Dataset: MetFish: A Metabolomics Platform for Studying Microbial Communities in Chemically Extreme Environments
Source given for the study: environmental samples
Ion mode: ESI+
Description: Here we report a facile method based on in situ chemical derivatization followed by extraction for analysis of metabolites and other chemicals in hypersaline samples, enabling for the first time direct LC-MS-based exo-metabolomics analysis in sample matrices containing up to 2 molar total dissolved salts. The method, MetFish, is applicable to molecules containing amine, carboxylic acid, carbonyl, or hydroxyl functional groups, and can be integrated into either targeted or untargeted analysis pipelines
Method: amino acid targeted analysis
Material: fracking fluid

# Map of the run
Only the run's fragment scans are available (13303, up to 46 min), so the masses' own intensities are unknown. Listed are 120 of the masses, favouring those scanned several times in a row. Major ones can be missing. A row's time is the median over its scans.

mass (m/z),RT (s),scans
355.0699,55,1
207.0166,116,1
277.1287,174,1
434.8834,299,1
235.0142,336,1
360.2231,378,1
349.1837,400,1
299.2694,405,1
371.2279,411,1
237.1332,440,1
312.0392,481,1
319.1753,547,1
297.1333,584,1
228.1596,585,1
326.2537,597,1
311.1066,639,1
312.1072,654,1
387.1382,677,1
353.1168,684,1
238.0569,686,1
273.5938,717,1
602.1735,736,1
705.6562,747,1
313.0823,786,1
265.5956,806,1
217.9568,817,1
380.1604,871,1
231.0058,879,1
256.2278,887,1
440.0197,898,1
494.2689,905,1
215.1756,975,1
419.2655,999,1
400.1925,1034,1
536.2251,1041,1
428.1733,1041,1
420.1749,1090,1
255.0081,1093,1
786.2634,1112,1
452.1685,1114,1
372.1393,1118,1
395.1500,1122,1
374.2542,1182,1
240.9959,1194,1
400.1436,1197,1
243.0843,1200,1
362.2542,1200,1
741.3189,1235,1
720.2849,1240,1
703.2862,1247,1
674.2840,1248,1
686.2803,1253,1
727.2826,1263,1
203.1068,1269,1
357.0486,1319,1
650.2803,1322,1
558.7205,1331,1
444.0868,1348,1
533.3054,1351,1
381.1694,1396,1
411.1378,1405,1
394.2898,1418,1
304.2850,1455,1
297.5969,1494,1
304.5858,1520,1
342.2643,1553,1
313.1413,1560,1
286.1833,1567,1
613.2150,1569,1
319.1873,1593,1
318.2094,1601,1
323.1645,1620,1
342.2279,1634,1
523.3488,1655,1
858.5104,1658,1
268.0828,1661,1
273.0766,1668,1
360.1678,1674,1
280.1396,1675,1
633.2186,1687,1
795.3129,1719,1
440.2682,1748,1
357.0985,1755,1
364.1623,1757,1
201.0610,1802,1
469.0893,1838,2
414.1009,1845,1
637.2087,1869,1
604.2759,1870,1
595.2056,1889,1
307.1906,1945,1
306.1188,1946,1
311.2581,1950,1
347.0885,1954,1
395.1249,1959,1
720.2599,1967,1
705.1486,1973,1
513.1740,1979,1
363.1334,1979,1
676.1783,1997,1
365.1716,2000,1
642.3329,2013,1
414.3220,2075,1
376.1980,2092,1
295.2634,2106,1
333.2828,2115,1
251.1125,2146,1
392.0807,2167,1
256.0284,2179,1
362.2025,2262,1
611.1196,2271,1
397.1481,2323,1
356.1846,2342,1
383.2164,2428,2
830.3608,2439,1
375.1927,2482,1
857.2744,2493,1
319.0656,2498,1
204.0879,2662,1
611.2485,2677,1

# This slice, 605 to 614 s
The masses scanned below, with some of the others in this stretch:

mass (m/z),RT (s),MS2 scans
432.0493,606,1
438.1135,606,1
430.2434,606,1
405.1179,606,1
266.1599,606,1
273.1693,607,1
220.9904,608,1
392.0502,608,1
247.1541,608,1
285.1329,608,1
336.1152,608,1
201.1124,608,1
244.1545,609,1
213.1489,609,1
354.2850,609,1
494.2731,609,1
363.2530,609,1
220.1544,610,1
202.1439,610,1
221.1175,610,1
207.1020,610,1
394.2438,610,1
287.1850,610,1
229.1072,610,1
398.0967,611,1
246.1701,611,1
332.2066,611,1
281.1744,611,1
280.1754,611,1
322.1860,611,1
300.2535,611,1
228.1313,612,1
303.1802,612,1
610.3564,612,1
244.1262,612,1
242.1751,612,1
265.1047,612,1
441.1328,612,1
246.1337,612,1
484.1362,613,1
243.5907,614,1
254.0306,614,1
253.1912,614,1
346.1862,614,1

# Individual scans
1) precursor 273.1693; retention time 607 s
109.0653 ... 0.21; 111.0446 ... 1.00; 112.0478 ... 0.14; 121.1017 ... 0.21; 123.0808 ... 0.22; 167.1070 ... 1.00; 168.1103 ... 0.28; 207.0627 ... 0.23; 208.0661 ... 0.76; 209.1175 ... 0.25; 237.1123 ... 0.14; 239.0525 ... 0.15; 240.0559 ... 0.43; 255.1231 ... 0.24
Small ions: 123.0808 C8H11O+, 121.1017 C9H13+, 111.0446 C6H7O2+, 109.0653 C7H9O+.

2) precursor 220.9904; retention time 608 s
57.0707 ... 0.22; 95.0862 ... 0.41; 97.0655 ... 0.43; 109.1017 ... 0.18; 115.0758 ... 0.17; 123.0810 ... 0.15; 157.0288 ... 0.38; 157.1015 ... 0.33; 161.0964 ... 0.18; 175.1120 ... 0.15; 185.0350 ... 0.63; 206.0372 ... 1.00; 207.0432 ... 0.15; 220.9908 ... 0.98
Not annotated.

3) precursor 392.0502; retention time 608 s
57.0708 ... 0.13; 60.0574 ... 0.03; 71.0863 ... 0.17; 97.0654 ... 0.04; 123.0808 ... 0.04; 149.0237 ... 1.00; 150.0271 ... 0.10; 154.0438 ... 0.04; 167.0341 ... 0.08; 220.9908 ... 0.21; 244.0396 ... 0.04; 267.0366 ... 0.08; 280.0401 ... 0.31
Small ions: 71.0863 C5H11+, 57.0708 C4H9+. Ranked ion formulas (unconfirmed): C14H19ClN3O4S2+ 0.19.

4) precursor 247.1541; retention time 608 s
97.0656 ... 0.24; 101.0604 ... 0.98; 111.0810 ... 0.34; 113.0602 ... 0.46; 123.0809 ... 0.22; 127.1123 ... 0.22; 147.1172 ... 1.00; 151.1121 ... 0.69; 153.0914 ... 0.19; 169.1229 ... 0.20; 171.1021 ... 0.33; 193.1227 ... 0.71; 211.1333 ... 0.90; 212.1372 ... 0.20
Likely formula C12H22O5 ([M+H]+, ion C12H23O5+). Estimated probability 0.96.
Fragment ions:
m/z 97.0656 C6H9O+
m/z 101.0604 C5H9O2+
m/z 111.0810 C7H11O+
m/z 113.0602 C6H9O2+
m/z 123.0809 C8H11O+
m/z 127.1123 C8H15O+
m/z 147.1172 C11H15+
m/z 151.1121 C10H15O+
m/z 153.0914 C9H13O2+
m/z 169.1229 C10H17O2+ loss of C2H6O3
m/z 193.1227 C12H17O2+ loss of 3 H2O
m/z 211.1333 C12H19O3+ loss of 2 H2O

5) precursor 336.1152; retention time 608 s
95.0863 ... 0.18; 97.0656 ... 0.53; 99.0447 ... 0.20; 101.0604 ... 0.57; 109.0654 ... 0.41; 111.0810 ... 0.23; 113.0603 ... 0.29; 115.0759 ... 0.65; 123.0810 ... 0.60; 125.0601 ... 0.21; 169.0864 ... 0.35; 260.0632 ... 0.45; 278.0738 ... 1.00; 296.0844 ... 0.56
Small ions: 125.0601 C7H9O2+, 123.0810 C8H11O+, 115.0759 C6H11O2+, 113.0603 C6H9O2+, 111.0810 C7H11O+, 109.0654 C7H9O+, 101.0604 C5H9O2+, 99.0447 C5H7O2+, 97.0656 C6H9O+, 95.0863 C7H11+.

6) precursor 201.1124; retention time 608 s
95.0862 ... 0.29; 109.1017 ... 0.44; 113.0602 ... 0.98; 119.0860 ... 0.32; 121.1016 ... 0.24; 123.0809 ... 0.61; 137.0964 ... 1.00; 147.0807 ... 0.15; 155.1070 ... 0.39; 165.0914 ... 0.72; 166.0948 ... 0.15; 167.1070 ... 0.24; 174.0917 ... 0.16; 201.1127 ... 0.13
Composition C10H17O4+; not identified further. Estimated probability 0.99.
Fragment ions:
m/z 95.0862 C7H11+
m/z 109.1017 C8H13+ loss of C2H4O4
m/z 113.0602 C6H9O2+ loss of C4H8O2
m/z 119.0860 C9H11+
m/z 121.1016 C9H13+ loss of CH4O4
m/z 123.0809 C8H11O+ loss of C2H6O3
m/z 137.0964 C9H13O+ loss of CH2O2 + H2O
m/z 147.0807 C10H11O+ loss of 3 H2O
m/z 155.1070 C9H15O2+ loss of CH2O2
m/z 165.0914 C10H13O2+ loss of 2 H2O
m/z 201.1127 C10H17O4+ (precursor)

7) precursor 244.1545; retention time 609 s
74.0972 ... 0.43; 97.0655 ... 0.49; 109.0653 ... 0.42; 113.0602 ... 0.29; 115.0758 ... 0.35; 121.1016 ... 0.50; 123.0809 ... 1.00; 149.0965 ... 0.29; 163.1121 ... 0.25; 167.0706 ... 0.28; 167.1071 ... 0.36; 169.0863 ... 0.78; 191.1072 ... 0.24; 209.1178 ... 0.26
Composition C12H22NO4+; not identified further. Estimated probability 1.00.
Fragment ions:
m/z 97.0655 C6H9O+
m/z 109.0653 C7H9O+
m/z 113.0602 C6H9O2+
m/z 115.0758 C6H11O2+
m/z 121.1016 C9H13+
m/z 123.0809 C8H11O+
m/z 149.0965 C10H13O+
m/z 163.1121 C11H15O+
m/z 167.0706 C9H11O3+
m/z 167.1071 C10H15O2+ loss of C2H7NO2
m/z 169.0863 C9H13O3+ loss of C3H9NO
m/z 191.1072 C12H15O2+ loss of 2 H2O + NH3
m/z 209.1178 C12H17O3+ loss of H2O + NH3

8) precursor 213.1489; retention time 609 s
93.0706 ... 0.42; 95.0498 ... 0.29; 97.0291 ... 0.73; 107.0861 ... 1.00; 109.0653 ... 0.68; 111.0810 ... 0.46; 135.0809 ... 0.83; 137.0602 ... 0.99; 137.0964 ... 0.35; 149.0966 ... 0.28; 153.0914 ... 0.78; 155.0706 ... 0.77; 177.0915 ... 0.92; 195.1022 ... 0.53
Likely formula C12H20O3 ([M+H]+, ion C12H21O3+). Estimated probability 0.86.
Fragment ions:
m/z 93.0706 C7H9+
m/z 95.0498 C6H7O+
m/z 97.0291 C5H5O2+
m/z 107.0861 C8H11+
m/z 109.0653 C7H9O+
m/z 111.0810 C7H11O+
m/z 135.0809 C9H11O+
m/z 137.0964 C9H13O+ loss of C3H8O2
m/z 149.0966 C10H13O+
m/z 153.0914 C9H13O2+ loss of C3H8O
m/z 155.0706 C8H11O3+ loss of C4H10

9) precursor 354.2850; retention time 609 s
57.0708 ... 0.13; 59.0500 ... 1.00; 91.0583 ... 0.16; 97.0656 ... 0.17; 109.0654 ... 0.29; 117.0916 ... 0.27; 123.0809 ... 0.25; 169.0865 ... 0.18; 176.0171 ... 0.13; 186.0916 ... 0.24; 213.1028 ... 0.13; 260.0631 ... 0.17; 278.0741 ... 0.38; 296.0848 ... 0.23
Small ions: 123.0809 C8H11O+, 117.0916 C6H13O2+, 109.0654 C7H9O+, 97.0656 C6H9O+, 59.0500 C3H7O+, 57.0708 C4H9+.

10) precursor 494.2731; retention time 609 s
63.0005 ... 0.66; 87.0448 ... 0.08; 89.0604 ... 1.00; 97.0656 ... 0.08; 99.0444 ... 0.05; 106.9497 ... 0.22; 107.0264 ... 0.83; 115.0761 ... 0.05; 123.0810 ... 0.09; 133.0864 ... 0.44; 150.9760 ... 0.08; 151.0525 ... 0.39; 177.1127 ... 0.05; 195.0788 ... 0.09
Tentatively OCCOCCOCCOCCOCCOCCOCCOCCOCCOCCCl or a related isomer (C20H41ClO10, [M+NH4]+). Estimated probability 0.51.
Fragment ions:
m/z 63.0005 C2H4Cl+
m/z 87.0448 C4H7O2+
m/z 89.0604 C4H9O2+
m/z 97.0656 C6H9O+
m/z 99.0444 C5H7O2+
m/z 107.0264 C4H8ClO+
m/z 115.0761 C6H11O2+
m/z 123.0810 C8H11O+
m/z 133.0864 C6H13O3+
m/z 151.0525 C6H12ClO2+
m/z 177.1127 C8H17O4+
m/z 195.0788 C8H16ClO3+
Structure candidates for C20H41ClO10 [M+NH4]+, most likely first:
OCCOCCOCCOCCOCCOCCOCCOCCOCCOCCCl, p=0.36
not listed, p=0.64

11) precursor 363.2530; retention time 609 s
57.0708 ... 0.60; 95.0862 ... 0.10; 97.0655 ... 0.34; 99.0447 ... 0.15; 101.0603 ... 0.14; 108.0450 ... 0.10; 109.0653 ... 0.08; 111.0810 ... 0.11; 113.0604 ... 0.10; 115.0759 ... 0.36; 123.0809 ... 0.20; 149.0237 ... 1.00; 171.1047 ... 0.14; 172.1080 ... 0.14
Likely formula C22H34O4 ([M+H]+, ion C22H35O4+). Estimated probability 0.85.
Fragment ions:
m/z 57.0708 C4H9+
m/z 95.0862 C7H11+
m/z 97.0655 C6H9O+
m/z 99.0447 C5H7O2+
m/z 101.0603 C5H9O2+
m/z 109.0653 C7H9O+
m/z 111.0810 C7H11O+
m/z 113.0604 C6H9O2+
m/z 115.0759 C6H11O2+
m/z 123.0809 C8H11O+
m/z 149.0237 C8H5O3+

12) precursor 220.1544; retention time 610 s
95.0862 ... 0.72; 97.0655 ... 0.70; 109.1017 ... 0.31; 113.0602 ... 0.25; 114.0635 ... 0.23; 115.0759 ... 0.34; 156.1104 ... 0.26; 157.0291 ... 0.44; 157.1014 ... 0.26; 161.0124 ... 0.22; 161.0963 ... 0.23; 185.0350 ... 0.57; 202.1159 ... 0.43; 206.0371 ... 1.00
Tentative composition C10H22NO4+.

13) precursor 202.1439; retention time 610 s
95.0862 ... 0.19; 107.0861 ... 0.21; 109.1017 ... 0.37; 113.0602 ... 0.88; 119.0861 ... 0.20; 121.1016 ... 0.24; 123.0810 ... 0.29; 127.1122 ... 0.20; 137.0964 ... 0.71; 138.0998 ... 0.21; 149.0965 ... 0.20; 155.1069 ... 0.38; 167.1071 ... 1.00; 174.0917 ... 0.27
Likely formula C10H16O3 ([M+NH4]+, ion C10H20NO3+). Estimated probability 0.99.
Fragment ions:
m/z 95.0862 C7H11+
m/z 107.0861 C8H11+
m/z 109.1017 C8H13+ loss of C2H7NO3
m/z 113.0602 C6H9O2+ loss of C4H11NO
m/z 119.0861 C9H11+
m/z 121.1016 C9H13+
m/z 123.0810 C8H11O+
m/z 127.1122 C8H15O+ loss of C2H5NO2
m/z 137.0964 C9H13O+
m/z 149.0965 C10H13O+ loss of 2 H2O + NH3
m/z 155.1069 C9H15O2+ loss of CH5NO
m/z 167.1071 C10H15O2+ loss of H2O + NH3

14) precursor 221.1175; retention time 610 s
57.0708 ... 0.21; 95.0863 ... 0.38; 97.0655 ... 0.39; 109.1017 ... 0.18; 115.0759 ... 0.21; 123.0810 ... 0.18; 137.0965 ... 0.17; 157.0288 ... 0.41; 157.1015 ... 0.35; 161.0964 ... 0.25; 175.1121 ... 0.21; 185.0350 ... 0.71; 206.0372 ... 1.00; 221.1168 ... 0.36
Composition C13H17O3+; not identified further. Estimated probability 0.93.
Fragment ions:
m/z 57.0708 C4H9+
m/z 95.0863 C7H11+
m/z 97.0655 C6H9O+
m/z 109.1017 C8H13+
m/z 115.0759 C6H11O2+
m/z 123.0810 C8H11O+ loss of C5H6O2
m/z 137.0965 C9H13O+ loss of C4H4O2
m/z 157.1015 C12H13+ loss of CH2O2 + H2O
m/z 161.0964 C11H13O+ loss of C2H4O2
m/z 175.1121 C12H15O+ loss of CH2O2
m/z 221.1168 C13H17O3+ (precursor)

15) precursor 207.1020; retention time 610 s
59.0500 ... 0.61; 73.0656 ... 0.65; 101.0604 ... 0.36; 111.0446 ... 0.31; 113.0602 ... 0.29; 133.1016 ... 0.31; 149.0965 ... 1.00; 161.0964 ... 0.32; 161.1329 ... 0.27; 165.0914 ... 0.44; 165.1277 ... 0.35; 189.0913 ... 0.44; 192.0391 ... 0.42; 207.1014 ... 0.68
Composition C12H15O3+; not identified further. Estimated probability 0.99.
Fragment ions:
m/z 59.0500 C3H7O+
m/z 73.0656 C4H9O+
m/z 101.0604 C5H9O2+
m/z 111.0446 C6H7O2+ loss of C6H8O
m/z 113.0602 C6H9O2+ loss of C6H6O
m/z 133.1016 C10H13+ loss of C2H2O3
m/z 149.0965 C10H13O+ loss of C2H2O2
m/z 161.0964 C11H13O+ loss of CH2O2
m/z 165.0914 C10H13O2+ loss of C2H2O
m/z 189.0913 C12H13O2+ loss of H2O
m/z 207.1014 C12H15O3+ (precursor)

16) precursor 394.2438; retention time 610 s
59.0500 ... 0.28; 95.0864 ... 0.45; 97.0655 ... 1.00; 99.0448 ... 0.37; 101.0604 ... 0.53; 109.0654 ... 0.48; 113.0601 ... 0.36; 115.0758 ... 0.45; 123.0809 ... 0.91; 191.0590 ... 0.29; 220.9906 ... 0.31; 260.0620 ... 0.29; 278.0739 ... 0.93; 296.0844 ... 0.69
Tentative composition C18H36NO8+. Estimated probability 0.54.
Fragment ions:
m/z 59.0500 C3H7O+
m/z 95.0864 C7H11+
m/z 97.0655 C6H9O+
m/z 99.0448 C5H7O2+
m/z 101.0604 C5H9O2+
m/z 109.0654 C7H9O+
m/z 113.0601 C6H9O2+
m/z 115.0758 C6H11O2+
m/z 123.0809 C8H11O+
m/z 191.0590 C10H9NO3+•

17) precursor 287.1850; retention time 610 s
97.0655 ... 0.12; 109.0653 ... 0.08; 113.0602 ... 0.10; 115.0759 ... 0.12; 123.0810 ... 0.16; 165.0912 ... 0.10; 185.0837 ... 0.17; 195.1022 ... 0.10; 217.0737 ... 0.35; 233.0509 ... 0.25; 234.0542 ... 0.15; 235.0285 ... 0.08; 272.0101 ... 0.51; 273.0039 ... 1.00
Small ions: 123.0810 C8H11O+, 115.0759 C6H11O2+, 113.0602 C6H9O2+, 109.0653 C7H9O+, 97.0655 C6H9O+.

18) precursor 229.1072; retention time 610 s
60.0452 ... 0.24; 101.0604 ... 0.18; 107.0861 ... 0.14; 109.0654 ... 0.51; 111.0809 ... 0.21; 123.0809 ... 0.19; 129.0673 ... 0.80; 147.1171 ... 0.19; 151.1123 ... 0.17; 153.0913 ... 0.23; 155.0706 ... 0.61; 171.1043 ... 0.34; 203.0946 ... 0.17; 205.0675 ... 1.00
Composition C11H17O5+; not identified further. This ion alone may not settle the call.

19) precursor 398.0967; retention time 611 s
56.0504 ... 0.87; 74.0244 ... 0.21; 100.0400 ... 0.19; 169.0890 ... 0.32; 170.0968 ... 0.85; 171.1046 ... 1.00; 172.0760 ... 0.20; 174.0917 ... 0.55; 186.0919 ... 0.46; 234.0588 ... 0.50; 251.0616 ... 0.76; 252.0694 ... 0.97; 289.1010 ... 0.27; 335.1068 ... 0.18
Ranked ion formulas (unconfirmed): C23H16N3O2S+ 0.60. Top candidate: [M+H]+ of C23H15N3O2S. If C23H16N3O2S+: peaks explained: 172.0760 C11H10NO+, 100.0400 C4H6NO2+, 74.0244 C2H4NO2+, 56.0504 C3H6N+.

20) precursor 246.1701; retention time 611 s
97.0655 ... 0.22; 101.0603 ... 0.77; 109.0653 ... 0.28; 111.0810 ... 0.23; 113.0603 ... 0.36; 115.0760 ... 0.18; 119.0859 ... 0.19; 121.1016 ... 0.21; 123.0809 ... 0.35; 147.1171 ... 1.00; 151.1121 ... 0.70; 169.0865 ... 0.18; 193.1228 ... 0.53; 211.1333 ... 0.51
Composition C12H24NO4+; not identified further. Estimated probability 1.00.
Fragment ions:
m/z 97.0655 C6H9O+
m/z 101.0603 C5H9O2+
m/z 109.0653 C7H9O+
m/z 111.0810 C7H11O+
m/z 113.0603 C6H9O2+
m/z 115.0760 C6H11O2+
m/z 119.0859 C9H11+
m/z 121.1016 C9H13+
m/z 123.0809 C8H11O+
m/z 147.1171 C11H15+
m/z 151.1121 C10H15O+
m/z 169.0865 C9H13O3+
m/z 193.1228 C12H17O2+ loss of 2 H2O + NH3
m/z 211.1333 C12H19O3+ loss of H2O + NH3

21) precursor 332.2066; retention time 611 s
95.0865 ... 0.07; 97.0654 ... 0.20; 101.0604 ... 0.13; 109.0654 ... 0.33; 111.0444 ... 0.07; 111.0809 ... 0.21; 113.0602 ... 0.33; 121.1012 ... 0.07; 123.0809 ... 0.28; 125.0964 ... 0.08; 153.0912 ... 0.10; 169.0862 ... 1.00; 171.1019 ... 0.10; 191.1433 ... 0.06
Likely formula C16H26O6 ([M+NH4]+, ion C16H30NO6+). Estimated probability 0.88.
Fragment ions:
m/z 95.0865 C7H11+
m/z 97.0654 C6H9O+
m/z 101.0604 C5H9O2+
m/z 109.0654 C7H9O+
m/z 111.0444 C6H7O2+
m/z 111.0809 C7H11O+
m/z 113.0602 C6H9O2+
m/z 121.1012 C9H13+
m/z 123.0809 C8H11O+
m/z 125.0964 C8H13O+
m/z 153.0912 C9H13O2+
m/z 169.0862 C9H13O3+
m/z 191.1433 C13H19O+

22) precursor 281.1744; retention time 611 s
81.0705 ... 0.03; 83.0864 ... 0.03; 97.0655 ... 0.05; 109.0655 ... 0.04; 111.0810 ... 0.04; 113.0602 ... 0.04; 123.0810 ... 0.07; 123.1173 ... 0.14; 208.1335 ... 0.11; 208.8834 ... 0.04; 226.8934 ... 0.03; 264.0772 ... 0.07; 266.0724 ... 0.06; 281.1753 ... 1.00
Small ions: 123.1173 C9H15+, 123.0810 C8H11O+, 113.0602 C6H9O2+, 111.0810 C7H11O+, 109.0655 C7H9O+, 97.0655 C6H9O+, 83.0864 C6H11+, 81.0705 C6H9+.

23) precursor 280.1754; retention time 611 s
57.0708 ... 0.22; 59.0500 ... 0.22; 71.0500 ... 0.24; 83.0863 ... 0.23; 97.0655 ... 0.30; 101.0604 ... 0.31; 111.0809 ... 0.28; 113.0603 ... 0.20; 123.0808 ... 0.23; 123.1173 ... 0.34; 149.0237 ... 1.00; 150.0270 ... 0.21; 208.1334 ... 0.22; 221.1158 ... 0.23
Tentative composition C12H26NO6+. This ion alone may not settle the call. Estimated probability 0.60.
Fragment ions:
m/z 57.0708 C4H9+
m/z 59.0500 C3H7O+
m/z 71.0500 C4H7O+
m/z 83.0863 C6H11+
m/z 97.0655 C6H9O+
m/z 101.0604 C5H9O2+
m/z 111.0809 C7H11O+
m/z 113.0603 C6H9O2+
m/z 123.0808 C8H11O+
m/z 123.1173 C9H15+
m/z 208.1334 C12H18NO2+

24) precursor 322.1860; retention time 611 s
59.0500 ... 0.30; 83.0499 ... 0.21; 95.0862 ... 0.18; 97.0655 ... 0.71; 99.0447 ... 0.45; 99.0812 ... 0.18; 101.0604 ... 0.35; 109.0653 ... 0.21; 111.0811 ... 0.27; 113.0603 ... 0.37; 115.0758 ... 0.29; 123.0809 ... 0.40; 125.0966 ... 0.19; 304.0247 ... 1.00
Tentative composition C14H28NO7+. Estimated probability 0.76.
Fragment ions:
m/z 59.0500 C3H7O+
m/z 83.0499 C5H7O+
m/z 95.0862 C7H11+
m/z 97.0655 C6H9O+
m/z 99.0447 C5H7O2+
m/z 99.0812 C6H11O+
m/z 101.0604 C5H9O2+
m/z 109.0653 C7H9O+
m/z 111.0811 C7H11O+
m/z 113.0603 C6H9O2+
m/z 115.0758 C6H11O2+
m/z 123.0809 C8H11O+
m/z 125.0966 C8H13O+

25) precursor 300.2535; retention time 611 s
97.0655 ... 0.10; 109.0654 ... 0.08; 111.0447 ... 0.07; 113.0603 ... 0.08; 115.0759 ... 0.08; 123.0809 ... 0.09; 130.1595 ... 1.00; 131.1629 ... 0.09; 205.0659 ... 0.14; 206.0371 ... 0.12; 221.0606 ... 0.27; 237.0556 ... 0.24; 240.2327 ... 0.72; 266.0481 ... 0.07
Tentative composition C17H34NO3+. Estimated probability 0.82.
Fragment ions:
m/z 97.0655 C6H9O+
m/z 109.0654 C7H9O+
m/z 111.0447 C6H7O2+
m/z 113.0603 C6H9O2+
m/z 115.0759 C6H11O2+
m/z 123.0809 C8H11O+
m/z 130.1595 C8H20N+
m/z 240.2327 C15H30NO+ loss of C2H4O2

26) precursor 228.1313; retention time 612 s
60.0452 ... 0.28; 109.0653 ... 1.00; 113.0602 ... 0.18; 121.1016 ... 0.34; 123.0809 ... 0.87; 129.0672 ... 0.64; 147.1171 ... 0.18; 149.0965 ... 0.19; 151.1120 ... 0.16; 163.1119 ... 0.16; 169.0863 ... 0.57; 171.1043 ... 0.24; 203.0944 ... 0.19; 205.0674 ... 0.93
Composition C12H19O4+; not identified further. What was isolated is the M+1 isotope of that ion. Estimated probability 0.94.

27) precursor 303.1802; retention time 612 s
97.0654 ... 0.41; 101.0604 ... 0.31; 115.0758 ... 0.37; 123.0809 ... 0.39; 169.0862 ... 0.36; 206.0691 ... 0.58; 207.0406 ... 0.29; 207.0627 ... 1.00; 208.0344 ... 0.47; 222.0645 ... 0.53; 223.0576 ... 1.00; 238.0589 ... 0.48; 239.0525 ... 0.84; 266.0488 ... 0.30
Small ions: 123.0809 C8H11O+, 115.0758 C6H11O2+, 101.0604 C5H9O2+, 97.0654 C6H9O+.

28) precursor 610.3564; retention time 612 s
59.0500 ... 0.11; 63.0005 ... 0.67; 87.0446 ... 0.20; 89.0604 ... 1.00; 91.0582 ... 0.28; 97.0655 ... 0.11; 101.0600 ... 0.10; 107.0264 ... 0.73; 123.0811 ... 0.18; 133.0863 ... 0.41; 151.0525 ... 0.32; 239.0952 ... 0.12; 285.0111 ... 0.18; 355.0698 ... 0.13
Small ions: 123.0811 C8H11O+, 101.0600 C5H9O2+, 97.0655 C6H9O+, 89.0604 C4H9O2+, 87.0446 C4H7O2+, 59.0500 C3H7O+.

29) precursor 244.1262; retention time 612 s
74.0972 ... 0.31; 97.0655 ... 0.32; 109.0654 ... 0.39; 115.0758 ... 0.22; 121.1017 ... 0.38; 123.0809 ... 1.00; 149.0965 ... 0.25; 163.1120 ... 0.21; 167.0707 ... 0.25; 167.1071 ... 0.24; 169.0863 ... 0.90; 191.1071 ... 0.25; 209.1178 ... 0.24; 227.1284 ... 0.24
Small ions: 115.0758 C6H11O2+, 74.0972 C4H12N+.

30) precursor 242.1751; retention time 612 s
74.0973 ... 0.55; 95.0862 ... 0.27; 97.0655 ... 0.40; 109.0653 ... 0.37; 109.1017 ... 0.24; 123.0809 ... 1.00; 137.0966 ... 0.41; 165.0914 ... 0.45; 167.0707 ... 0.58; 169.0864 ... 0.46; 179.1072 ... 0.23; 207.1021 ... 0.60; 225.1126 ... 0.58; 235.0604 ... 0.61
Tentative composition C13H24NO3+. Estimated probability 0.57.
Fragment ions:
m/z 95.0862 C7H11+
m/z 97.0655 C6H9O+
m/z 109.0653 C7H9O+
m/z 109.1017 C8H13+
m/z 123.0809 C8H11O+
m/z 137.0966 C9H13O+
m/z 165.0914 C10H13O2+
m/z 169.0864 C9H13O3+ loss of C4H11N
m/z 179.1072 C11H15O2+

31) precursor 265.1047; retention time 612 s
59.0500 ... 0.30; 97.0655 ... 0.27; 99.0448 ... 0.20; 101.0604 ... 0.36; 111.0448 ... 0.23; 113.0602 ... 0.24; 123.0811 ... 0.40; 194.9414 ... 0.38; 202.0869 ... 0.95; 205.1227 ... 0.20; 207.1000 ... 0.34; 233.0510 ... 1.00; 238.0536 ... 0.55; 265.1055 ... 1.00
Likely formula C12H18O5 ([M+Na]+, ion C12H18NaO5+). This ion alone may not settle the call. Estimated probability 0.91.
Fragment ions:
m/z 59.0500 C3H7O+
m/z 97.0655 C6H9O+
m/z 99.0448 C5H7O2+
m/z 101.0604 C5H9O2+
m/z 111.0448 C6H7O2+
m/z 113.0602 C6H9O2+
m/z 123.0811 C8H11O+
m/z 207.1000 C10H16NaO3+ loss of C2H2O2
m/z 265.1055 C12H18NaO5+ (precursor)

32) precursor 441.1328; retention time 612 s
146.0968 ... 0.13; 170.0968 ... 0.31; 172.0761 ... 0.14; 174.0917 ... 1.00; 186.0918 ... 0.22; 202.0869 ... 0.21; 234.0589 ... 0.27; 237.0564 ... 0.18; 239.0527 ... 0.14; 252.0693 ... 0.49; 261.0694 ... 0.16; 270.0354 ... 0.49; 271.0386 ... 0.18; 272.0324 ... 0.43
Precursor loses C6H12O6 to 261.0694. Small ions: 146.0968 C10H12N+.

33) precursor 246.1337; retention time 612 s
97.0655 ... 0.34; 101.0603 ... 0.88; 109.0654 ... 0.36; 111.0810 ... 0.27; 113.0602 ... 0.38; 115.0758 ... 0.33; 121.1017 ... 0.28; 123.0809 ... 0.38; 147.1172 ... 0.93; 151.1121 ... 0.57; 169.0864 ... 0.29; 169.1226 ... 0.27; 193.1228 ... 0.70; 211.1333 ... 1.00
Likely formula C11H16O5 ([M+NH4]+, ion C11H20NO5+). Estimated probability 0.92.
Fragment ions:
m/z 97.0655 C6H9O+
m/z 101.0603 C5H9O2+
m/z 109.0654 C7H9O+
m/z 111.0810 C7H11O+
m/z 113.0602 C6H9O2+
m/z 115.0758 C6H11O2+
m/z 121.1017 C9H13+
m/z 123.0809 C8H11O+
m/z 151.1121 C10H15O+ loss of CH5NO4
m/z 169.0864 C9H13O3+ loss of C2H7NO2
m/z 169.1226 C10H17O2+ loss of CH3NO3

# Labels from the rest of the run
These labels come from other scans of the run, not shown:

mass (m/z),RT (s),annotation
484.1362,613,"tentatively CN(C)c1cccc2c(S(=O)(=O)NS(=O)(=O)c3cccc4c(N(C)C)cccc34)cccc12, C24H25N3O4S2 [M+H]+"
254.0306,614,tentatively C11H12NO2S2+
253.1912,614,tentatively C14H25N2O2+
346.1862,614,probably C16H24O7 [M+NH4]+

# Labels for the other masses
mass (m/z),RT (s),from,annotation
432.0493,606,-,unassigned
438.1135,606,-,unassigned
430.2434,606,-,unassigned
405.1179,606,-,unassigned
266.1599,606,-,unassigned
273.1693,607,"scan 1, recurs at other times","unassigned (perhaps background, or a peak's tail)"
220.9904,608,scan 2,unassigned
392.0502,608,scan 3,unassigned
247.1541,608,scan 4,probably C12H22O5 [M+H]+
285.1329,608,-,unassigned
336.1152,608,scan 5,unassigned
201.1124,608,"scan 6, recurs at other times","C10H17O4+ (perhaps background, or a peak's tail)"
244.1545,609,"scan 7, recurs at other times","C12H22NO4+ (perhaps background, or a peak's tail)"
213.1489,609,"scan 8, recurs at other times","probably C12H20O3 [M+H]+ (perhaps background, or a peak's tail)"
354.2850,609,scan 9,unassigned
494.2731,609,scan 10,"tentatively OCCOCCOCCOCCOCCOCCOCCOCCOCCOCCCl or an isomer, C20H41ClO10 [M+NH4]+, usually a lab contaminant"
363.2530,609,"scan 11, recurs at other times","probably C22H34O4 [M+H]+ (perhaps background, or a peak's tail)"
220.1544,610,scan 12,tentatively C10H22NO4+
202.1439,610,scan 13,probably C10H16O3 [M+NH4]+
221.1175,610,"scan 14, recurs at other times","C13H17O3+ (perhaps background, or a peak's tail)"
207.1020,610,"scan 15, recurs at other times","C12H15O3+ (perhaps background, or a peak's tail)"
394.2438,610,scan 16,tentatively C18H36NO8+
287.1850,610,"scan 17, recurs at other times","unassigned (perhaps background, or a peak's tail)"
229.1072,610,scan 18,probably C11H17O5+
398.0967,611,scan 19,unassigned
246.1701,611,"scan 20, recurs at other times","C12H24NO4+ (perhaps background, or a peak's tail)"
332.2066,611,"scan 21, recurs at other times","probably C16H26O6 [M+NH4]+ (perhaps background, or a peak's tail)"
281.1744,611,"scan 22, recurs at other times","unassigned (perhaps background, or a peak's tail)"
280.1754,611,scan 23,tentatively C12H26NO6+
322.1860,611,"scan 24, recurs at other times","tentatively C14H28NO7+ (perhaps background, or a peak's tail)"
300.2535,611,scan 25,tentatively C17H34NO3+
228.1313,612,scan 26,perhaps an isotope peak of C12H19O4+
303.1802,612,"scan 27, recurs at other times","unassigned (perhaps background, or a peak's tail)"
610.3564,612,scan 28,unassigned
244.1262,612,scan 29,unassigned
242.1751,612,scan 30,tentatively C13H24NO3+
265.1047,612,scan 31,probably C12H18O5 [M+Na]+
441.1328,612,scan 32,unassigned
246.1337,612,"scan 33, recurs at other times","probably C11H16O5 [M+NH4]+ (perhaps background, or a peak's tail)"
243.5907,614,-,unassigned